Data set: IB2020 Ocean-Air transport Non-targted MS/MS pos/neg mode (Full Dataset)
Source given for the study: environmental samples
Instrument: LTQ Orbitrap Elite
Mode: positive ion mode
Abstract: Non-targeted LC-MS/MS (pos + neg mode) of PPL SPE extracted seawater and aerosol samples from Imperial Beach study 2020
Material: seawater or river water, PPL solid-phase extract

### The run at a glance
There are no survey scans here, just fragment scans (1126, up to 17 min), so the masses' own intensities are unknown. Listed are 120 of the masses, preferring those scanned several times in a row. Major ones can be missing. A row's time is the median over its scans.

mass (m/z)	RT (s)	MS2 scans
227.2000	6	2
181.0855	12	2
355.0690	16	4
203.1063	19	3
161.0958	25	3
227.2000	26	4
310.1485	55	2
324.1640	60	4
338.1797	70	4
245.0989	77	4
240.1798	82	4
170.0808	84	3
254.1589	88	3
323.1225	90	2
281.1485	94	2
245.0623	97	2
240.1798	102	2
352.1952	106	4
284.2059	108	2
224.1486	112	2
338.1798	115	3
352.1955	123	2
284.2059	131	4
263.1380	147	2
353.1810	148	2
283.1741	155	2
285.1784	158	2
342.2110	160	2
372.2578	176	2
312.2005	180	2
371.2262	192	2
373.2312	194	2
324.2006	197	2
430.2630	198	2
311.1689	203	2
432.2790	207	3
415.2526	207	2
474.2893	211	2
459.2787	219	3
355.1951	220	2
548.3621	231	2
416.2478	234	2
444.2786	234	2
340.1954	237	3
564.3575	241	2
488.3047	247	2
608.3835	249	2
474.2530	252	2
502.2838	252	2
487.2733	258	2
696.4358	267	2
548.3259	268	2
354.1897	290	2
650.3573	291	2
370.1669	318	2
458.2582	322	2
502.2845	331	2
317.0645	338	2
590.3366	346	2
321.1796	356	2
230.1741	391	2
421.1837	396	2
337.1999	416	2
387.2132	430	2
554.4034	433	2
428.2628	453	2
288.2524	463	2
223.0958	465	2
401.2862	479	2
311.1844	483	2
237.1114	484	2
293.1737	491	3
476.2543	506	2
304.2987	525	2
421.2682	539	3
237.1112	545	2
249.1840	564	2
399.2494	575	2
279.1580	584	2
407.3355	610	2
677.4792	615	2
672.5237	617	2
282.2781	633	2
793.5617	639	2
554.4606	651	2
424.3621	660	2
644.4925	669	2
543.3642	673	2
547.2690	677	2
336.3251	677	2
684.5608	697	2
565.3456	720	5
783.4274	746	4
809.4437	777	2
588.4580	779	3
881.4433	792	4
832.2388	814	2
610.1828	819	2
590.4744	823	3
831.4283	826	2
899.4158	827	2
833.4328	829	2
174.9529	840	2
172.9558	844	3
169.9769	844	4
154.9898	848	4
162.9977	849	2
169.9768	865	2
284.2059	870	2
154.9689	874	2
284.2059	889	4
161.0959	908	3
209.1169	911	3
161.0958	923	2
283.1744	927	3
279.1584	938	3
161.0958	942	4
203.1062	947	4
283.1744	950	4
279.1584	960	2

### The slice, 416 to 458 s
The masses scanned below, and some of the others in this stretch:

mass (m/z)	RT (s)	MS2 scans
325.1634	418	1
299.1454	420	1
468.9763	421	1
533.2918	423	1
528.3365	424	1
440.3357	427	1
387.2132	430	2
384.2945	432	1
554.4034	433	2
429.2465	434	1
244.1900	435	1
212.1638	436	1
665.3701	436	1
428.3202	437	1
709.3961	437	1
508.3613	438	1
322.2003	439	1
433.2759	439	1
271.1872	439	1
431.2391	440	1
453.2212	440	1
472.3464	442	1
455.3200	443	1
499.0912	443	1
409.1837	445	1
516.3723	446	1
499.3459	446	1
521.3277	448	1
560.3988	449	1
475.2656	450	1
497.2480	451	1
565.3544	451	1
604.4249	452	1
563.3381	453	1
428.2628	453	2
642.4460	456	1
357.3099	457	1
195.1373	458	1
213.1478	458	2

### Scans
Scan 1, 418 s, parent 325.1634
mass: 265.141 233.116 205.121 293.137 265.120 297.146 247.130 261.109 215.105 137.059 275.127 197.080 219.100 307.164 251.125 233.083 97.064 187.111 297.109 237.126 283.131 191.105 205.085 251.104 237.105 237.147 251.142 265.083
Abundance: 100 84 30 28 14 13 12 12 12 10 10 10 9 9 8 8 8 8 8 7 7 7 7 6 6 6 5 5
C17H25O6+; most likely C17H24O6 as [M+H]+. No structure assigned. Confidence 0.91.
Peaks: 97.064 C6H9O+; 137.059 C8H9O2+; 187.111 C13H15O+; 191.105 C12H15O2+; 197.080 C10H13O4+; 205.085 C12H13O3+; 205.121 C13H17O2+; 215.105 C14H15O2+; 219.100 C13H15O3+; 233.116 C14H17O3+; 237.147 C14H21O3+; 251.125 C14H19O4+; 265.141 C15H21O4+; 293.137 C16H21O5+

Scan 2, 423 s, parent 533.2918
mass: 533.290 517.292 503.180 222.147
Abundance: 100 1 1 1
Ion formula C24H46NaO11+; adduct and structure open. A better scan would help confirm this.

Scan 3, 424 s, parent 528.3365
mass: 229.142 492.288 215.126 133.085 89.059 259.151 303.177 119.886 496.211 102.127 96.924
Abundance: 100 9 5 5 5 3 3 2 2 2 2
C24H50NO11+; most likely C24H46O11 as [M+NH4]+. No structure assigned. Confidence 0.91.
Peaks: 89.059 C4H9O2+; 133.085 C6H13O3+; 215.126 C11H19O4+; 229.142 C12H21O4+

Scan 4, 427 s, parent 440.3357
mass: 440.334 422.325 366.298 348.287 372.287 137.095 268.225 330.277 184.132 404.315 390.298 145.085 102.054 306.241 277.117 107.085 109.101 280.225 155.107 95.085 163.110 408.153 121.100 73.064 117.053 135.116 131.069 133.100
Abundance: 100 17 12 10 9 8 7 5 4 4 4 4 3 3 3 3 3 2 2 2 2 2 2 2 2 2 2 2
Ion formula C25H46NO5+; adduct and structure open. Confidence 0.99.
Peaks: 73.064 C4H9O+; 95.085 C7H11+; 102.054 C4H8NO2+; 107.085 C8H11+; 109.101 C8H13+; 117.053 C5H9O3+; 121.100 C9H13+; 131.069 C6H11O3+; 133.100 C10H13+; 135.116 C10H15+; 137.095 C9H13O+; 145.085 C7H13O3+; 155.107 C9H15O2+; 163.110 C11H15O+; 184.132 C10H18NO2+; 268.225 C16H30NO2+; 280.225 C17H30NO2+; 306.241 C19H32NO2+; 330.277 C22H36NO+; 348.287 C22H38NO2+; 366.298 C22H40NO3+; 372.287 C24H38NO2+; 390.298 C24H40NO3+; 422.325 C25H44NO4+; 440.334 precursor

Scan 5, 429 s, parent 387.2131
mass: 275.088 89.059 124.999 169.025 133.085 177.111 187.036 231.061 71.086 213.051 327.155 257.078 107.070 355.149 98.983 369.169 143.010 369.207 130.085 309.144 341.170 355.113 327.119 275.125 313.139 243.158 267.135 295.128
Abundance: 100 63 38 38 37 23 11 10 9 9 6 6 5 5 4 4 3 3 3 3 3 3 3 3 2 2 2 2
C16H36O8P+; most likely C16H35O8P as [M+H]+. No structure assigned. Confidence 0.97. Class: Organic phosphoric acids and derivatives.
Peaks: 71.086 C5H11+; 89.059 C4H9O2+; 98.983 H4O4P+; 107.070 C4H11O3+; 124.999 C2H6O4P+; 133.085 C6H13O3+; 169.025 C4H10O5P+; 177.111 C8H17O4+; 187.036 C4H12O6P+; 213.051 C6H14O6P+; 231.061 C6H16O7P+; 257.078 C8H18O7P+; 275.088 C8H20O8P+; 327.155 C13H28O7P+

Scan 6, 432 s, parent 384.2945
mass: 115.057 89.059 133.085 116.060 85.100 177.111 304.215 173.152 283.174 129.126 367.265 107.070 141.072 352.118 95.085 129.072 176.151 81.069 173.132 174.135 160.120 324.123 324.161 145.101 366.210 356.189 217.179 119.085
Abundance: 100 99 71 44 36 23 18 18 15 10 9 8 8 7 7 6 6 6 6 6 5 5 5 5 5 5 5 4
Best ion formula, uncertain: C18H42NO7+. Confidence 0.57.
Peaks: 81.069 C6H9+; 85.100 C6H13+; 89.059 C4H9O2+; 95.085 C7H11+; 107.070 C4H11O3+; 119.085 C9H11+; 129.126 C8H17O+; 133.085 C6H13O3+; 145.101 C11H13+; 173.132 C13H17+; 173.152 C10H21O2+; 177.111 C8H17O4+; 283.174 C12H27O7+

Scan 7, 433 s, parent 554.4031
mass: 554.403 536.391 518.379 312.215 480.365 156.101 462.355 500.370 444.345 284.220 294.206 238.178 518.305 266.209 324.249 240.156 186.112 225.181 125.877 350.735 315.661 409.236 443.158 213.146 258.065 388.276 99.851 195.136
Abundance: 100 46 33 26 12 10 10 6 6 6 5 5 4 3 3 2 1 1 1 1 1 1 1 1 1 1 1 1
C31H56NO7+; most likely C31H55NO7 as [M+H]+. No structure assigned. Confidence 0.72.
Peaks: 156.101 C8H14NO2+; 238.178 C14H24NO2+; 266.209 C16H28NO2+; 284.220 C16H30NO3+; 312.215 C17H30NO4+; 444.345 C28H46NO3+; 462.355 C28H48NO4+; 480.365 C28H50NO5+; 500.370 C31H50NO4+; 518.379 C31H52NO5+; 536.391 C31H54NO6+; 554.403 precursor

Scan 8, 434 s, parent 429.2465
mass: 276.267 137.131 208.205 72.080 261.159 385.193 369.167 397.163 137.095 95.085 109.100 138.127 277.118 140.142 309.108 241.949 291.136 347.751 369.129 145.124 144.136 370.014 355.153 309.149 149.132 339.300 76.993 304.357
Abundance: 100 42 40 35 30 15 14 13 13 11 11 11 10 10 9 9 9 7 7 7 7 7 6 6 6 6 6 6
Best ion formula, uncertain: C22H37O8+. A better scan would help confirm this.

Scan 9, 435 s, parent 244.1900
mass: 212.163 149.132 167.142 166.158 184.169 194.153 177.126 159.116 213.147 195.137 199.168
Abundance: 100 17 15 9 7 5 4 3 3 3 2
C13H26NO3+; most likely C13H25NO3 as [M+H]+. No structure assigned. Confidence 0.98. Class: Fatty Acyls.
Peaks: 149.132 C11H17+; 166.158 C11H20N+; 167.142 C11H19O+; 184.169 C11H22NO+; 194.153 C12H20NO+; 212.163 C12H22NO2+

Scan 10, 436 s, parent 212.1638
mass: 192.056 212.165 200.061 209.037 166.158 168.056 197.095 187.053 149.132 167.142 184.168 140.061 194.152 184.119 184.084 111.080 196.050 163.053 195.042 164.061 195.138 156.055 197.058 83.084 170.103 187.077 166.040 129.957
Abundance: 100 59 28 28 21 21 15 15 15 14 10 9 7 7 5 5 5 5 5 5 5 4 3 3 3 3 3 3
Best ion formula, uncertain: C12H22NO2+.

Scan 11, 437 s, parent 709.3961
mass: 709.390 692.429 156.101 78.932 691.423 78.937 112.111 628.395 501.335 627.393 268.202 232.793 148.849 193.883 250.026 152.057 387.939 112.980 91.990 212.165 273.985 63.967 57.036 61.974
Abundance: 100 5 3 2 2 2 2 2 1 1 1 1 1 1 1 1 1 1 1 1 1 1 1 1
Ion formula C32H62NaO15+; adduct and structure open. This ion alone may not settle the call.

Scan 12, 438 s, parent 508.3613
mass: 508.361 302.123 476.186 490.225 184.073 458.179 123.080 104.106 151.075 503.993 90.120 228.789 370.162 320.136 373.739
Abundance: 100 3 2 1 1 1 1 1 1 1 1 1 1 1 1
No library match. No formula scored well. Low-mass fragments fit 151.075 C9H11O2+, 123.080 C8H11O+, 104.106 C5H14NO+. Commonly read as 104.106 (choline), though other structures fit.

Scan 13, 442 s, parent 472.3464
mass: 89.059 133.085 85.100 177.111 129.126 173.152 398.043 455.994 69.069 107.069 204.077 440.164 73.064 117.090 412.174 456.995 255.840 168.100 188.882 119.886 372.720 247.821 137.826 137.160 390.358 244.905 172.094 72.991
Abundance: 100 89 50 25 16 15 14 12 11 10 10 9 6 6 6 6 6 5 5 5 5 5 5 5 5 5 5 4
[M+NH4]+ of C22H46O9; best candidate, uncertain: CCCCCCOCCOCCOCCOCCOCCOCCOCCOCCO. Confidence 0.56. Class: Organooxygen compounds.
Candidates for C22H46O9 [M+NH4]+, with the chance of each: CCCCCCOCCOCCOCCOCCOCCOCCOCCOCCO: 0.56; CCC(C)CCOCCOCCOCCOCCOCCOCCOCCOCCO: 0.08; other: 0.36
Peaks: 69.069 C5H9+; 72.991 C2HO3+; 73.064 C4H9O+; 85.100 C6H13+; 89.059 C4H9O2+; 107.069 C4H11O3+; 117.090 C6H13O2+; 129.126 C8H17O+; 133.085 C6H13O3+; 168.100 C9H14NO2+; 173.152 C10H21O2+; 177.111 C8H17O4+

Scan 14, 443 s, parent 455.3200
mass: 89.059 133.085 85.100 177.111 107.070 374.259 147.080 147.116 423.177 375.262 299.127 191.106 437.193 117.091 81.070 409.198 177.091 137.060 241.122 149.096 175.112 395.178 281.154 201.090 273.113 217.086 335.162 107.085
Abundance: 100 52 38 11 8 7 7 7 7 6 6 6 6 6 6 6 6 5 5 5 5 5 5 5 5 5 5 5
Appears at about the same time as scan 13, and together they fit one molecule, C22H46O9, as [M+NH4]+ there and [M+H]+ here. That would make the ion C22H47O9+.
Peaks: 81.070 C6H9+; 85.100 C6H13+; 89.059 C4H9O2+; 107.070 C4H11O3+; 107.085 C8H11+; 117.091 C6H13O2+; 133.085 C6H13O3+; 137.060 C8H9O2+; 147.080 C10H11O+; 147.116 C11H15+; 149.096 C10H13O+; 175.112 C12H15O+; 177.091 C11H13O2+; 177.111 C8H17O4+; 191.106 C12H15O2+; 201.090 C13H13O2+

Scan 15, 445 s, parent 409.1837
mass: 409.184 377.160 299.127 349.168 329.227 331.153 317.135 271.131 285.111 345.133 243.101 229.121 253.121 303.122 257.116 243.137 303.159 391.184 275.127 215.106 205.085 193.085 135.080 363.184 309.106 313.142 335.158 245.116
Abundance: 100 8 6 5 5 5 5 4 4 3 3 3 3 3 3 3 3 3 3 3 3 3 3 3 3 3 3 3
Best ion formula, uncertain: C21H29O8+. This ion alone may not settle the call.

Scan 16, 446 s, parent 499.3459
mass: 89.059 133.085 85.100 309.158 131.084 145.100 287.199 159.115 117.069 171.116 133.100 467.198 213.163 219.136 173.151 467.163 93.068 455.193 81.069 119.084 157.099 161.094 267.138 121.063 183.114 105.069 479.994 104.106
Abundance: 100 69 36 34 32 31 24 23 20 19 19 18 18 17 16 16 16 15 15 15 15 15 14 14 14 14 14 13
C24H51O10+; most likely C24H50O10 as [M+H]+. No structure assigned. Confidence 0.72. Class: Organooxygen compounds. A better scan would help confirm this.
Candidates for C24H50O10 [M+H]+, with the chance of each: CCCCCCOCCOCCOCCOCCOCCOCCOCCOCCOCCO: 0.11; other: 0.89
Peaks: 81.069 C6H9+; 85.100 C6H13+; 89.059 C4H9O2+; 93.068 C7H9+; 105.069 C8H9+; 117.069 C9H9+; 119.084 C9H11+; 121.063 C8H9O+; 131.084 C10H11+; 133.085 C6H13O3+; 133.100 C10H13+; 145.100 C11H13+; 159.115 C12H15+; 161.094 C11H13O+; 171.116 C13H15+; 213.163 C16H21+; 219.136 C14H19O2+

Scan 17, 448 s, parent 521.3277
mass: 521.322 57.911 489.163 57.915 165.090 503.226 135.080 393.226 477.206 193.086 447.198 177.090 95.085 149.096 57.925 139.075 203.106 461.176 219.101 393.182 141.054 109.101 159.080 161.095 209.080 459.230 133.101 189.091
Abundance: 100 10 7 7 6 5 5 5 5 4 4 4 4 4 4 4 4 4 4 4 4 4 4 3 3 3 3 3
Elutes with scan 16, and the two masses fit one molecule, C24H50O10, as [M+H]+ there and [M+Na]+ here. From this scan alone: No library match. No formula scored well. Low-mass fragments fit 165.090 C10H13O2+, 149.096 C10H13O+, 139.075 C8H11O2+, 133.101 C10H13+, 109.101 C8H13+, 95.085 C7H11+.

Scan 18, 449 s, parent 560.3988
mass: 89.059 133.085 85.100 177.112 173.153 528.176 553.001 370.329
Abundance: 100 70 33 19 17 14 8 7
[M+NH4]+ of C26H54O11; best candidate, uncertain: CCCCCCOCCOCCOCCOCCOCCOCCOCCOCCOCCOCCO. Confidence 0.51. Class: Organooxygen compounds.
Candidates for C26H54O11 [M+NH4]+, with the chance of each: CCCCCCOCCOCCOCCOCCOCCOCCOCCOCCOCCOCCO: 0.51; CCC(C)CCOCCOCCOCCOCCOCCOCCOCCOCCOCCOCCO (in silico): 0.03; other: 0.46
Peaks: 85.100 C6H13+; 89.059 C4H9O2+; 133.085 C6H13O3+; 173.153 C10H21O2+; 177.112 C8H17O4+

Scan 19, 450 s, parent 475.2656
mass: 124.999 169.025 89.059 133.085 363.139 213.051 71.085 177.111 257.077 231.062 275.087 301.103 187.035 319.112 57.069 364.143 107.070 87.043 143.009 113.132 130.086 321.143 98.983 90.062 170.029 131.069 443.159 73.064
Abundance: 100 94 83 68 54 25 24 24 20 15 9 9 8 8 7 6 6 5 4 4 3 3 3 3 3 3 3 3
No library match. Candidate ion formulas, none certain: C25H40NaO7+ 0.19. Low-mass fragments fit 133.085 C6H13O3+, 107.070 C4H11O3+, 89.059 C4H9O2+, 71.085 C5H11+, 57.069 C4H9+. Commonly read as 133.085 (polyethylene glycol unit), 89.059 (polyethylene glycol unit), though other structures fit.

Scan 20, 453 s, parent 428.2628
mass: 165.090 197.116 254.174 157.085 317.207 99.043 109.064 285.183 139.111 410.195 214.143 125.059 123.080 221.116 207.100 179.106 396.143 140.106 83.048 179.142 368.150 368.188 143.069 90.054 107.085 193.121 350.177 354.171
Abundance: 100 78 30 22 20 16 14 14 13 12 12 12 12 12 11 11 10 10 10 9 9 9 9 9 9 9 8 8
C22H38NO7+; most likely C22H37NO7 as [M+H]+. No structure assigned. Confidence 0.84.
Peaks: 83.048 C5H7O+; 90.054 C3H8NO2+; 99.043 C5H7O2+; 107.085 C8H11+; 109.064 C7H9O+; 123.080 C8H11O+; 125.059 C7H9O2+; 139.111 C9H15O+; 140.106 C8H14NO+; 143.069 C7H11O3+; 157.085 C8H13O3+; 165.090 C10H13O2+; 179.106 C11H15O2+; 179.142 C12H19O+; 193.121 C12H17O2+; 197.116 C11H17O3+; 207.100 C12H15O3+; 214.143 C11H20NO3+; 221.116 C13H17O3+; 254.174 C14H24NO3+; 285.183 C19H25O2+

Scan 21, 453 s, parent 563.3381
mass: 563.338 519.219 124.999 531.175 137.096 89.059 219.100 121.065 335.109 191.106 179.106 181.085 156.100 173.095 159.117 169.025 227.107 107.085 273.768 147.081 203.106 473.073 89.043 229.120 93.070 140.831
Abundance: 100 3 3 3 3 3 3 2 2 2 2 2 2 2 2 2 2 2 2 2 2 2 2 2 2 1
C26H52NaO11+; most likely C26H52O11 as [M+Na]+. No structure assigned. This ion alone may not settle the call. Confidence 0.81.
Peaks: 89.059 C4H9O2+; 93.070 C7H9+; 107.085 C8H11+; 121.065 C8H9O+; 137.096 C9H13O+; 159.117 C12H15+; 173.095 C12H13O+; 179.106 C11H15O2+; 181.085 C10H13O3+; 191.106 C12H15O2+; 203.106 C13H15O2+; 219.100 C13H15O3+; 229.120 C15H17O2+; 563.338 precursor

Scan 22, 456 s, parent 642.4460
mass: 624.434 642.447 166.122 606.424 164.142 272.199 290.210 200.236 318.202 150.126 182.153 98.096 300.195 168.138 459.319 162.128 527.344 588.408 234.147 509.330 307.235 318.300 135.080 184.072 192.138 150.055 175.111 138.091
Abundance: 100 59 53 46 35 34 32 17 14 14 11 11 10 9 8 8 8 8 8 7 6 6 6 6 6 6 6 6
Best ion formula, uncertain: C37H60N3O6+. Confidence 0.80.
Peaks: 98.096 C6H12N+; 135.080 C9H11O+; 138.091 C8H12NO+; 150.126 C10H16N+; 162.128 C11H16N+; 164.142 C11H18N+; 166.122 C10H16NO+; 168.138 C10H18NO+; 175.111 C12H15O+; 182.153 C11H20NO+; 200.236 C13H30N+; 234.147 C14H20NO2+; 272.199 C18H26NO+; 290.210 C18H28NO2+; 300.195 C19H26NO2+; 307.235 C18H31N2O2+; 459.319 C27H43N2O4+; 527.344 C31H47N2O5+; 606.424 C37H56N3O4+; 624.434 C37H58N3O5+; 642.447 precursor

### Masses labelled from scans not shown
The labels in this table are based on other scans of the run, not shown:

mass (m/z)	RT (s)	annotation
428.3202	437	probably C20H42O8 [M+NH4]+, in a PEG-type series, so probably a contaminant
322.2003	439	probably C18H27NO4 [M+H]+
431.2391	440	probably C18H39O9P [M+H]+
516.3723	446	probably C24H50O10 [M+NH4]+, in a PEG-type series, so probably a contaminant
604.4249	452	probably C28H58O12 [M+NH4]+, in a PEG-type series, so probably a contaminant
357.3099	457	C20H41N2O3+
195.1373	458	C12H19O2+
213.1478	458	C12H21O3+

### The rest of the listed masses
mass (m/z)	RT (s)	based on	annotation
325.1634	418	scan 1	probably C17H24O6 [M+H]+
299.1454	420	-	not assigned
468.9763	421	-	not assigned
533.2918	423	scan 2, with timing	probably [M+Na]+ of the molecule that gives 528.3365 (C24H46O11)
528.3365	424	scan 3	probably C24H46O11 [M+NH4]+
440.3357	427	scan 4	C25H46NO5+
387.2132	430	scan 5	probably C16H35O8P [M+H]+
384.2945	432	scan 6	tentatively C18H42NO7+, in a PEG-type series, so probably a contaminant
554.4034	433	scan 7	probably C31H55NO7 [M+H]+
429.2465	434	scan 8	tentatively C22H37O8+
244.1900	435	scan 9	probably C13H25NO3 [M+H]+
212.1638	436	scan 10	tentatively C12H22NO2+
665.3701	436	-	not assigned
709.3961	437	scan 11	probably C32H62NaO15+
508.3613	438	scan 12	not assigned
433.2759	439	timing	probably [M+Na]+ of the molecule that gives 428.3202 (C20H42O8), in a PEG-type series, so probably a contaminant
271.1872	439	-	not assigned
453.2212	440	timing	probably [M+Na]+ of the molecule that gives 431.2391 (C18H39O9P)
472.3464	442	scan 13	tentatively CCCCCCOCCOCCOCCOCCOCCOCCOCCOCCO, C22H46O9 [M+NH4]+, usually a lab contaminant
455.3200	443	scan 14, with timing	probably [M+H]+ of the molecule that gives 472.3464 (tentatively CCCCCCOCCOCCOCCOCCOCCOCCOCCOCCO), usually a lab contaminant
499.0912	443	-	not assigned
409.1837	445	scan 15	tentatively C21H29O8+
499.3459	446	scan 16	probably C24H50O10 [M+H]+
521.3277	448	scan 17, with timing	probably [M+Na]+ of the molecule that gives 499.3459 (C24H50O10)
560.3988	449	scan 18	tentatively CCCCCCOCCOCCOCCOCCOCCOCCOCCOCCOCCOCCO, C26H54O11 [M+NH4]+, usually a lab contaminant
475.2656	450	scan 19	not assigned
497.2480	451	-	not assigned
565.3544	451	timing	probably [M+Na]+ of the molecule that gives 560.3988 (tentatively CCCCCCOCCOCCOCCOCCOCCOCCOCCOCCOCCOCCO), usually a lab contaminant
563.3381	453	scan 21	probably C26H52O11 [M+Na]+
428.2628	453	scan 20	probably C22H37NO7 [M+H]+
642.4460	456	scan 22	tentatively C37H60N3O6+

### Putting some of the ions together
- At 424 s, 2 masses probably come from one molecule, C24H46O11: 528.3365 [M+NH4]+ and 533.2918 [M+Na]+.
- At 437 s, 2 masses probably come from one molecule, C20H42O8, in a PEG-type series, so probably a contaminant: 428.3202 [M+NH4]+ and 433.2759 [M+Na]+.
- At 440 s, 2 masses probably come from one molecule, C18H39O9P: 431.2391 [M+H]+ and 453.2212 [M+Na]+.
- At 442 s, 2 masses probably come from one molecule, tentatively CCCCCCOCCOCCOCCOCCOCCOCCOCCOCCO (C22H46O9), usually a lab contaminant: 472.3464 [M+NH4]+ and 455.3200 [M+H]+.
- At 446 s, 2 masses probably come from one molecule, C24H50O10: 499.3459 [M+H]+ and 521.3277 [M+Na]+.
- At 449 s, 2 masses probably come from one molecule, tentatively CCCCCCOCCOCCOCCOCCOCCOCCOCCOCCOCCOCCO (C26H54O11), usually a lab contaminant: 560.3988 [M+NH4]+ and 565.3544 [M+Na]+.